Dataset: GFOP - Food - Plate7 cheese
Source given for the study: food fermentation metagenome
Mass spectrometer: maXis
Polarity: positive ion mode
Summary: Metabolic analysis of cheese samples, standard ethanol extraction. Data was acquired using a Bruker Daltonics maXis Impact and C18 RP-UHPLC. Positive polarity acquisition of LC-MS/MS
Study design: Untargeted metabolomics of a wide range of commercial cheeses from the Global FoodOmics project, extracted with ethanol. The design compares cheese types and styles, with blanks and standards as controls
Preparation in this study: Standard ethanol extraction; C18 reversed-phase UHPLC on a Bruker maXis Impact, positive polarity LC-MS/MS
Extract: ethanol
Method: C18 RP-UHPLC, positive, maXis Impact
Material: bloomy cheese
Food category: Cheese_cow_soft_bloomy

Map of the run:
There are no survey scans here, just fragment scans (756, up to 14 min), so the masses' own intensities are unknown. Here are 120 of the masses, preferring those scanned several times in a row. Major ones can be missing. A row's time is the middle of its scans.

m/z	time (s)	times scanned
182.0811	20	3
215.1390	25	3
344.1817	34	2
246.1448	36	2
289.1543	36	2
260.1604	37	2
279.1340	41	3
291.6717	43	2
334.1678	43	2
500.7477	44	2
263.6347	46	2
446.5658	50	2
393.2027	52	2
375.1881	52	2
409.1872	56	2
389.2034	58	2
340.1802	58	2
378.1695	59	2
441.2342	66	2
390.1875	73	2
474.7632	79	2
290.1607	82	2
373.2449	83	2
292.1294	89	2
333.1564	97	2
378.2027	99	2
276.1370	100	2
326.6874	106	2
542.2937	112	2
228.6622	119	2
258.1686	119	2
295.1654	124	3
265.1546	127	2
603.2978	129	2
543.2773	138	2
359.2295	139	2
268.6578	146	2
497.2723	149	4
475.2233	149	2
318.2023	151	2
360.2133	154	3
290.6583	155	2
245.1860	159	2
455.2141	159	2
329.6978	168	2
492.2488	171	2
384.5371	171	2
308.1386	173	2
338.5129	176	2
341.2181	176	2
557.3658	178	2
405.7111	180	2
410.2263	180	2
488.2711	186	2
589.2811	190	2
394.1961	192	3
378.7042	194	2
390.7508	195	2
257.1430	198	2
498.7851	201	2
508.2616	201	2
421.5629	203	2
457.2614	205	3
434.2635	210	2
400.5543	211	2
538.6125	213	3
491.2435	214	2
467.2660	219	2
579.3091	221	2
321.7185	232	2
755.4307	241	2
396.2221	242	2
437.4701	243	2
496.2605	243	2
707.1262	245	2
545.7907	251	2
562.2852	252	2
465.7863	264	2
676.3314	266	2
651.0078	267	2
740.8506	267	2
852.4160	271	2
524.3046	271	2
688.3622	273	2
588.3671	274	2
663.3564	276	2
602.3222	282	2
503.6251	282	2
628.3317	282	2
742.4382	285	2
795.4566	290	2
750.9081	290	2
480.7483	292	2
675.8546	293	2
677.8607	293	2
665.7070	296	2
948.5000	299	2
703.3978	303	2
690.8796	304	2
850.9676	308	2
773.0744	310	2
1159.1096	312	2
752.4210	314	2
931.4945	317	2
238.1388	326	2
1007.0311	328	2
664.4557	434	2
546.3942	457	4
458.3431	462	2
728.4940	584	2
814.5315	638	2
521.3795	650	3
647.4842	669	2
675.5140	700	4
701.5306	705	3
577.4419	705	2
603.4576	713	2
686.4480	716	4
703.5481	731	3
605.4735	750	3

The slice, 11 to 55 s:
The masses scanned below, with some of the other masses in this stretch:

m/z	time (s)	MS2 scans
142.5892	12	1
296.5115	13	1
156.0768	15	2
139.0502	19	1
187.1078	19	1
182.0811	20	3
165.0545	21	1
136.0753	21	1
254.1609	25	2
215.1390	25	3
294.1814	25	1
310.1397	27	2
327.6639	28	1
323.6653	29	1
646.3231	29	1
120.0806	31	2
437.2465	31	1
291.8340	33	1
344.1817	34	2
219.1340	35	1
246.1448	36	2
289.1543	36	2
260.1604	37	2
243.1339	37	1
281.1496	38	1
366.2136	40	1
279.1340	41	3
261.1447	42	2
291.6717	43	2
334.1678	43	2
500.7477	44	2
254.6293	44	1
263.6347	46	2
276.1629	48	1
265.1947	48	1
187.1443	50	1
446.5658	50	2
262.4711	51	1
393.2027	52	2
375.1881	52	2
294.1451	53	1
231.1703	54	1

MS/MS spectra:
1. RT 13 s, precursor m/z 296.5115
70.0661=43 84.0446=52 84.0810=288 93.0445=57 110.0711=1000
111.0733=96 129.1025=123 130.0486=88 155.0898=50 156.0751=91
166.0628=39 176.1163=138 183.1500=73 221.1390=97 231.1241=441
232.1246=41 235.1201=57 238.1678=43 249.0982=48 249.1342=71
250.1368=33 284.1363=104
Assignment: Fragments with one fitting formula: 93.0445 C5H5N2+, 84.0810 C5H10N+, 84.0446 C4H6NO+.

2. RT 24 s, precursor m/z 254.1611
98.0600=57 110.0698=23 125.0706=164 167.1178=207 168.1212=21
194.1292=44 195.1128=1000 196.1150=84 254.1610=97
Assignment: [M+H]+ of C11H19N5O2; a weak lead is Verpacamide A, NC(N)=NCCCC1NC(=O)C2CCCN2C1=O or something close to it.
Peak formulas, by exact mass: 98.0600: C5H8NO+ | 125.0706: C6H9N2O+ | 167.1178: C9H15N2O+ | 194.1292: C10H16N3O+ | 195.1128: C10H15N2O2+ | 254.1610: C11H20N5O2+ (precursor)

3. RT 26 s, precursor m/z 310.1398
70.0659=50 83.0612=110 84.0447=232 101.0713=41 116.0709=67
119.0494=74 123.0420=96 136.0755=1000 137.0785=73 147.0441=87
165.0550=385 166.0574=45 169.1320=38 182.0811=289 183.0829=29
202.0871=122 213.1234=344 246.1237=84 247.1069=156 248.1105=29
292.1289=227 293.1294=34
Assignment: [M+H]+ of C14H19N3O5; a weak lead is Gln-Tyr, NC(=O)CCC(N)C(=O)NC(Cc1ccc(O)cc1)C(=O)O or something close to it.
Peak formulas, by exact mass: 70.0659: C4H8N+ | 84.0447: C4H6NO+ | 101.0713: C4H9N2O+ | 116.0709: C5H10NO2+ | 119.0494: C8H7O+ | 136.0755: C8H10NO+ | 147.0441: C9H7O2+ | 165.0550: C9H9O3+ | 182.0811: C9H12NO3+ | 213.1234: C10H17N2O3+ | 246.1237: C13H16N3O2+ | 247.1069: C13H15N2O3+ | 292.1289: C14H18N3O4+

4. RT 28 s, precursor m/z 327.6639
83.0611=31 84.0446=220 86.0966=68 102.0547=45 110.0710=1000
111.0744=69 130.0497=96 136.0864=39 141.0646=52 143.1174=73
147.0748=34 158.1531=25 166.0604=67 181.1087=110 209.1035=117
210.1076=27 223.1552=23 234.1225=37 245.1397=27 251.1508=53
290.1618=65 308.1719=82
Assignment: Fragments with one fitting formula: 110.0710 C5H8N3+, 86.0966 C5H12N+, 84.0446 C4H6NO+.

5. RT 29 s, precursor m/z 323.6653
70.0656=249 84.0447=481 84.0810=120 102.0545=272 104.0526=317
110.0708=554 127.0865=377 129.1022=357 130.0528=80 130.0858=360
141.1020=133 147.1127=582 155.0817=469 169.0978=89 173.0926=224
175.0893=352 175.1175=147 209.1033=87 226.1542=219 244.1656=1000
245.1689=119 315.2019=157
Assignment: Fragments with one fitting formula: 110.0708 C5H8N3+, 102.0545 C4H8NO2+, 84.0810 C5H10N+, 84.0447 C4H6NO+, 70.0656 C4H8N+.

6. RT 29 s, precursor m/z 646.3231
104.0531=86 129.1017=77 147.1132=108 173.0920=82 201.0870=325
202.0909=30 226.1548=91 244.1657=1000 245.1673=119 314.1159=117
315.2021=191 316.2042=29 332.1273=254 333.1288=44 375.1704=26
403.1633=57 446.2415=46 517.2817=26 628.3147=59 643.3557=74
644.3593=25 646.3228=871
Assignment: Likely CSCCC(NC(=O)C(C)NC(=O)C(N)CCC(=O)O)C(=O)NC(C)C(=O)N1CCCC1C(=O)NC(CCCCN)C(=O)O or a close isomer (C27H47N7O9S, [M+H]+).
Peak formulas, by exact mass: 104.0531: C4H10NS+ | 147.1132: C6H15N2O2+ | 173.0920: C7H13N2O3+ | 201.0870: C8H13N2O4+ | 226.1548: C11H20N3O2+ | 244.1657: C11H22N3O3+ | 315.2021: C14H27N4O4+ | 403.1633: C16H27N4O6S+ | 646.3228: C27H48N7O9S+ (precursor)

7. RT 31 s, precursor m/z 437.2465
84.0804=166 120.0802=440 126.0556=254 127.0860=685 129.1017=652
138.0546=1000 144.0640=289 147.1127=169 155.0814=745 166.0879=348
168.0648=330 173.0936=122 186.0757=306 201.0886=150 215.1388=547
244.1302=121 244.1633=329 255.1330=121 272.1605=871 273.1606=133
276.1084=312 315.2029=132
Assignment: Fragments with one fitting formula: 155.0814 C7H11N2O2+, 147.1127 C6H15N2O2+, 138.0546 C7H8NO2+, 120.0802 C8H10N+, 84.0804 C5H10N+.

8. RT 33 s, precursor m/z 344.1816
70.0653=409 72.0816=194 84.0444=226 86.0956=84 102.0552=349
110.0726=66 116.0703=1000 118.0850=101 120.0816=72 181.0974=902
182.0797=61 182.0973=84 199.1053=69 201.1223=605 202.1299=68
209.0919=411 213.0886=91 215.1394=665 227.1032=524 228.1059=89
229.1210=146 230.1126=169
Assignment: [M+H]+ of C15H25N3O6; a weak lead is Glu-Val-Pro, CC(C)C(NC(=O)C(N)CCC(=O)O)C(=O)N1CCCC1C(=O)O or something close to it.
Peak formulas, by exact mass: 70.0653: C4H8N+ | 72.0816: C4H10N+ | 84.0444: C4H6NO+ | 86.0956: C5H12N+ | 102.0552: C4H8NO2+ | 116.0703: C5H10NO2+ | 120.0816: C8H10N+ | 181.0974: C9H13N2O2+ | 201.1223: C9H17N2O3+ | 209.0919: C10H13N2O3+ | 215.1394: C10H19N2O3+ | 227.1032: C10H15N2O4+ | 229.1210: C13H15N3O+• | 230.1126: C9H16N3O4+

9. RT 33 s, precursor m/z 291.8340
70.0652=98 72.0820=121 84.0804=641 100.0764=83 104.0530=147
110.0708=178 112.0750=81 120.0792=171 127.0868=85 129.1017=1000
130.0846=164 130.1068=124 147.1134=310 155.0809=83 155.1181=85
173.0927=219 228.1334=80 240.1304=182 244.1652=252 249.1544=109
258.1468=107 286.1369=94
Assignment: Fragments with one fitting formula: 84.0804 C5H10N+, 70.0652 C4H8N+.

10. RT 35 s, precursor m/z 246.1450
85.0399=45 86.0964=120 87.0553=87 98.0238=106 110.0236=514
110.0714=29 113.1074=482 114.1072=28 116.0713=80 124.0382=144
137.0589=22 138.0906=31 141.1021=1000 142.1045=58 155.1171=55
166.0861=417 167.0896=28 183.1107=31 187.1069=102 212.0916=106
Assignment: [M+H]+ of C10H19N3O4; a weak lead is Asn-Leu, CC(C)CC(NC(=O)C(N)CC(N)=O)C(=O)O or something close to it. Class: Carboxylic acids and derivatives.
Peak formulas, by exact mass: 85.0399: C3H5N2O+ | 86.0964: C5H12N+ | 87.0553: C3H7N2O+ | 98.0238: C4H4NO2+ | 110.0236: C5H4NO2+ | 113.1074: C6H13N2+ | 116.0713: C5H10NO2+ | 124.0382: C6H6NO2+ | 141.1021: C7H13N2O+ | 155.1171: C8H15N2O+ | 166.0861: C9H12NO2+ | 187.1069: C8H15N2O3+

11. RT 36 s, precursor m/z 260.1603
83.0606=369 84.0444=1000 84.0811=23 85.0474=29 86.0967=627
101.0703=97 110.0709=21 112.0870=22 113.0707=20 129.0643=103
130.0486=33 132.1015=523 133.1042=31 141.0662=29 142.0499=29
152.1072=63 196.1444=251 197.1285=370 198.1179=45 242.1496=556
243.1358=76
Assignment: [M+H]+ of C11H21N3O4; a weak lead is Gln-Leu, CC(C)CC(NC(=O)C(N)CCC(N)=O)C(=O)O or something close to it.
Peak formulas, by exact mass: 83.0606: C4H7N2+ | 84.0444: C4H6NO+ | 86.0967: C5H12N+ | 101.0703: C4H9N2O+ | 132.1015: C6H14NO2+ | 152.1072: C9H14NO+ | 196.1444: C10H18N3O+ | 197.1285: C10H17N2O2+ | 242.1496: C11H20N3O3+

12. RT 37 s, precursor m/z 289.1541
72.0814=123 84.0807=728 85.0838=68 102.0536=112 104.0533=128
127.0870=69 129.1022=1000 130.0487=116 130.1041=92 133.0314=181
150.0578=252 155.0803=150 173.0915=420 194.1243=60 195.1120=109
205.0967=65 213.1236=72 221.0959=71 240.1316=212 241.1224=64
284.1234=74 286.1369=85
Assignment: Fragments with one fitting formula: 127.0870 C6H11N2O+, 84.0807 C5H10N+. Formula candidates: C16H21N2O3+, score 0.29.

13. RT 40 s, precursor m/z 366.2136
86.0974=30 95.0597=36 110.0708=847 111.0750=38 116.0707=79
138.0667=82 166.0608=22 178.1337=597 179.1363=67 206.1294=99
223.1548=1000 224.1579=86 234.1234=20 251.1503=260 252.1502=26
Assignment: [M+H]+ of C17H27N5O4; a weak lead is CC(C)CC(NC(=O)C(N)Cc1cnc[nH]1)C(=O)N1CCCC1C(=O)O or something close to it.
Peak formulas, by exact mass: 110.0708: C5H8N3+ | 116.0707: C5H10NO2+ | 138.0667: C6H8N3O+ | 178.1337: C10H16N3+ | 223.1548: C11H19N4O+ | 251.1503: C12H19N4O2+
Structure candidates for C17H27N5O4 [M+H]+, most likely first: CC(C)CC(NC(=O)C(N)Cc1cnc[nH]1)C(=O)N1CCCC1C(=O)O: 0.26 | CCC(C)C(NC(=O)C(N)Cc1cnc[nH]1)C(=O)N1CCCC1C(=O)O: 0.16 | none of these: 0.58

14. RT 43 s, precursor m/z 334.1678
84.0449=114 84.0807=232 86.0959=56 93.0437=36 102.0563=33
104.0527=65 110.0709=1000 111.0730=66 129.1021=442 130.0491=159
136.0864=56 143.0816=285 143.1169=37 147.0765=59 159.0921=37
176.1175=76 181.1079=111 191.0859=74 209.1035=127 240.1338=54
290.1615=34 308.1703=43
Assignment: Fragments with one fitting formula: 136.0864 C7H10N3+, 130.0491 C5H8NO3+, 110.0709 C5H8N3+, 86.0959 C5H12N+, 84.0807 C5H10N+, 84.0449 C4H6NO+.

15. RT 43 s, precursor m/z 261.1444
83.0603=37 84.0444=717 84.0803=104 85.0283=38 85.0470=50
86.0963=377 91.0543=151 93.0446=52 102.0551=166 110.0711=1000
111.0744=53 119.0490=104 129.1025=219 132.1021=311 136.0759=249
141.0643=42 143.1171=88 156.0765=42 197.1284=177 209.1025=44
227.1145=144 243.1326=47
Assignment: Ion C11H21N2O5+, likely [M+H]+ of C11H20N2O5; structure open. Class: Carboxylic acids and derivatives.
Peak formulas, by exact mass: 84.0444: C4H6NO+ | 84.0803: C5H10N+ | 86.0963: C5H12N+ | 91.0543: C7H7+ | 93.0446: C5H5N2+ | 102.0551: C4H8NO2+ | 119.0490: C8H7O+ | 132.1021: C6H14NO2+ | 136.0759: C8H10NO+ | 143.1171: C7H15N2O+ | 197.1284: C10H17N2O2+ | 227.1145: C11H17NO4+• | 243.1326: C11H19N2O4+

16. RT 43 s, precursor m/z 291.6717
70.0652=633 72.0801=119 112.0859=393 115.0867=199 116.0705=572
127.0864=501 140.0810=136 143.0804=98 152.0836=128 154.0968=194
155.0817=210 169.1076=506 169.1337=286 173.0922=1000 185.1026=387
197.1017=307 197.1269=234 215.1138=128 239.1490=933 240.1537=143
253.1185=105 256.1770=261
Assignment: Fragments with one fitting formula: 72.0801 C4H10N+, 70.0652 C4H8N+.

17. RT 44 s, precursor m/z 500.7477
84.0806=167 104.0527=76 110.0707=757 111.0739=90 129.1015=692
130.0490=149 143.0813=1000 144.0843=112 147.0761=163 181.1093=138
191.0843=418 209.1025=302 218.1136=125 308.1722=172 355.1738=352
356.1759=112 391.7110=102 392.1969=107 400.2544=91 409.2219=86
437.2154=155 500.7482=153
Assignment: Fragments with one fitting formula: 147.0761 C5H11N2O3+, 143.0813 C6H11N2O2+, 130.0490 C5H8NO3+, 110.0707 C5H8N3+, 84.0806 C5H10N+.

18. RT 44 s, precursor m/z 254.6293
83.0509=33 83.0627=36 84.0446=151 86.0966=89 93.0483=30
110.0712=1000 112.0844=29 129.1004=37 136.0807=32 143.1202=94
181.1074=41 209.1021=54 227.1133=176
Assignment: Not annotated.

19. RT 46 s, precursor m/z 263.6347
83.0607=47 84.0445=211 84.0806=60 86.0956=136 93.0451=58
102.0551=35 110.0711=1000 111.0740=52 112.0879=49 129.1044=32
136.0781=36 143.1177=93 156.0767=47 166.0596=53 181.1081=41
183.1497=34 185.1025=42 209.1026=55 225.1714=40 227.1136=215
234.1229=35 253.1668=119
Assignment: Not annotated.

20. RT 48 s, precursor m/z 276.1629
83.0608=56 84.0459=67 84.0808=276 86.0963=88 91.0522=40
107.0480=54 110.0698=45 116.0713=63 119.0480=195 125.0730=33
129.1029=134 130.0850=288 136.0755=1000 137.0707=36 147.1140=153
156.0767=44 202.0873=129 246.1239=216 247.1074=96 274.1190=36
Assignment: Fragments with one fitting formula: 86.0963 C5H12N+, 84.0808 C5H10N+.

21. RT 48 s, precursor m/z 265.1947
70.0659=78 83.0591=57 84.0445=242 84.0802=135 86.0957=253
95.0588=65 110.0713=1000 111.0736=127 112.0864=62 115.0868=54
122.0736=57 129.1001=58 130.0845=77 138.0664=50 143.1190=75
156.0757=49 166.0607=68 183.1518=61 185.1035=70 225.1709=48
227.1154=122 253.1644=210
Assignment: Fragments with one fitting formula: 86.0957 C5H12N+.

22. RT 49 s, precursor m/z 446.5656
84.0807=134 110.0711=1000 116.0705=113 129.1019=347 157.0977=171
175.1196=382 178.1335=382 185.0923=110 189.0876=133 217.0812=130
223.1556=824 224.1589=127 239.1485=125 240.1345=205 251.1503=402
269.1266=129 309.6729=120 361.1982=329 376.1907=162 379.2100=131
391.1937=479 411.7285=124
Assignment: Fragments with one fitting formula: 116.0705 C5H10NO2+, 110.0711 C5H8N3+, 84.0807 C5H10N+.

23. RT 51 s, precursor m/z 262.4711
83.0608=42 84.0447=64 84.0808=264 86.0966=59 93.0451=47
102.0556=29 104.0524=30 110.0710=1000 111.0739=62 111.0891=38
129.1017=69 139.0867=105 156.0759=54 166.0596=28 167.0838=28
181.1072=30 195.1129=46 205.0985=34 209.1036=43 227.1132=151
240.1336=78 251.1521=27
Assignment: Unknown.

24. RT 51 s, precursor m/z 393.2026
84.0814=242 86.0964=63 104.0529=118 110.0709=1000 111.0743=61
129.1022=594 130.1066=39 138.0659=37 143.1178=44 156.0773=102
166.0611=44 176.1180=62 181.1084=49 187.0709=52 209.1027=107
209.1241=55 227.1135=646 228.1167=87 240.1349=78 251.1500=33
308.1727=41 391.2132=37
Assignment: Fragments with one fitting formula: 110.0709 C5H8N3+, 86.0964 C5H12N+, 84.0814 C5H10N+.

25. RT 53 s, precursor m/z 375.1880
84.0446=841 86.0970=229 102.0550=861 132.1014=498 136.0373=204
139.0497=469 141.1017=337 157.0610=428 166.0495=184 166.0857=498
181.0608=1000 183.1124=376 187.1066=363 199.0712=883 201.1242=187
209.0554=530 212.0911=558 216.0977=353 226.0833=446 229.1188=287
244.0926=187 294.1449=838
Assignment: [M+H]+ of C15H26N4O7; a weak lead is Glu-Asn-Leu, CC(C)CC(NC(=O)C(CC(N)=O)NC(=O)C(N)CCC(=O)O)C(=O)O or something close to it.
Peak formulas, by exact mass: 84.0446: C4H6NO+ | 86.0970: C5H12N+ | 102.0550: C4H8NO2+ | 132.1014: C6H14NO2+ | 139.0497: C6H7N2O2+ | 141.1017: C7H13N2O+ | 157.0610: C6H9N2O3+ | 166.0495: C8H8NO3+ | 166.0857: C9H12NO2+ | 181.0608: C8H9N2O3+ | 183.1124: C9H15N2O2+ | 187.1066: C8H15N2O3+ | 199.0712: C8H11N2O4+ | 212.0911: C10H14NO4+ | 216.0977: C8H14N3O4+ | 226.0833: C11H14O5+• | 229.1188: C10H17N2O4+ | 244.0926: C9H14N3O5+ | 294.1449: C14H20N3O4+
Structure candidates for C15H26N4O7 [M+H]+, most likely first: Glu-Asn-Leu, CC(C)CC(NC(=O)C(CC(N)=O)NC(=O)C(N)CCC(=O)O)C(=O)O: 0.21 | Glu-Asn-Ile, CCC(C)C(NC(=O)C(CC(N)=O)NC(=O)C(N)CCC(=O)O)C(=O)O: 0.07 | none of these: 0.72

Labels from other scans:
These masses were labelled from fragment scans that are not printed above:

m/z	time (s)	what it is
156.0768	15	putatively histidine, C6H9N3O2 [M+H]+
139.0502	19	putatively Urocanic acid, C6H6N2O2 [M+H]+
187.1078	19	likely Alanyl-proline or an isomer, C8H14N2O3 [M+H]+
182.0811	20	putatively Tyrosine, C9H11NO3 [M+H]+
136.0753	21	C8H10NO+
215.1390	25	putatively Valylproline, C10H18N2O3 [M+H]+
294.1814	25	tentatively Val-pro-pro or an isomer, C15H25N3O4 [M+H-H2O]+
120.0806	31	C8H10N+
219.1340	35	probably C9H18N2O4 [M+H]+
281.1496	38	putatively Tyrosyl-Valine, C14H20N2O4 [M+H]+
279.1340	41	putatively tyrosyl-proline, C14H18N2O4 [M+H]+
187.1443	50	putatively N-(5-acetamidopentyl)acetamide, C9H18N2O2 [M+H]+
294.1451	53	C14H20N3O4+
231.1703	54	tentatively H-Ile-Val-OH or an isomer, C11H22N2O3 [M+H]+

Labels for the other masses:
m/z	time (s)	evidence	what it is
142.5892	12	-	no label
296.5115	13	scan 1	no label
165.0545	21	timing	probably [M+H-NH3]+ of the molecule that gives 182.0811 (putatively Tyrosine)
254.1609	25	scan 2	tentatively Verpacamide A or an isomer, C11H19N5O2 [M+H]+
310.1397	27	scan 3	tentatively Gln-Tyr or an isomer, C14H19N3O5 [M+H]+
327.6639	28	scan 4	no label
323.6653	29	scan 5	no label
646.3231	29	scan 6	likely CSCCC(NC(=O)C(C)NC(=O)C(N)CCC(=O)O)C(=O)NC(C)C(=O)N1CCCC1C(=O)NC(CCCCN)C(=O)O or an isomer, C27H47N7O9S [M+H]+
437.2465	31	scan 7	no label
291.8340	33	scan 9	no label
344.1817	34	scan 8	tentatively Glu-Val-Pro or an isomer, C15H25N3O6 [M+H]+
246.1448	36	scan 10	tentatively Asn-Leu or an isomer, C10H19N3O4 [M+H]+
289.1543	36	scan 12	no label
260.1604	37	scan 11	tentatively Gln-Leu or an isomer, C11H21N3O4 [M+H]+
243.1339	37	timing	probably [M+H-NH3]+ of the molecule that gives 260.1604 (tentatively Gln-Leu or an isomer)
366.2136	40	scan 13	tentatively CC(C)CC(NC(=O)C(N)Cc1cnc[nH]1)C(=O)N1CCCC1C(=O)O or an isomer, C17H27N5O4 [M+H]+
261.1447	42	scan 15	probably C11H20N2O5 [M+H]+
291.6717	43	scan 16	no label
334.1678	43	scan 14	no label
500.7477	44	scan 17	no label
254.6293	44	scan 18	no label
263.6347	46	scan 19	no label
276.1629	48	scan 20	no label
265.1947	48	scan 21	no label
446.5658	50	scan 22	no label
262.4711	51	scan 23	no label
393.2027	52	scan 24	no label
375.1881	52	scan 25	tentatively Glu-Asn-Leu or an isomer, C15H26N4O7 [M+H]+

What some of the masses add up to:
- At 20 s, 2 masses probably come from one molecule, putatively Tyrosine (C9H11NO3): 182.0811 [M+H]+ and 165.0545 [M+H-NH3]+.
- At 37 s, 2 masses probably come from one molecule, tentatively Gln-Leu or an isomer (C11H21N3O4): 260.1604 [M+H]+ and 243.1339 [M+H-NH3]+.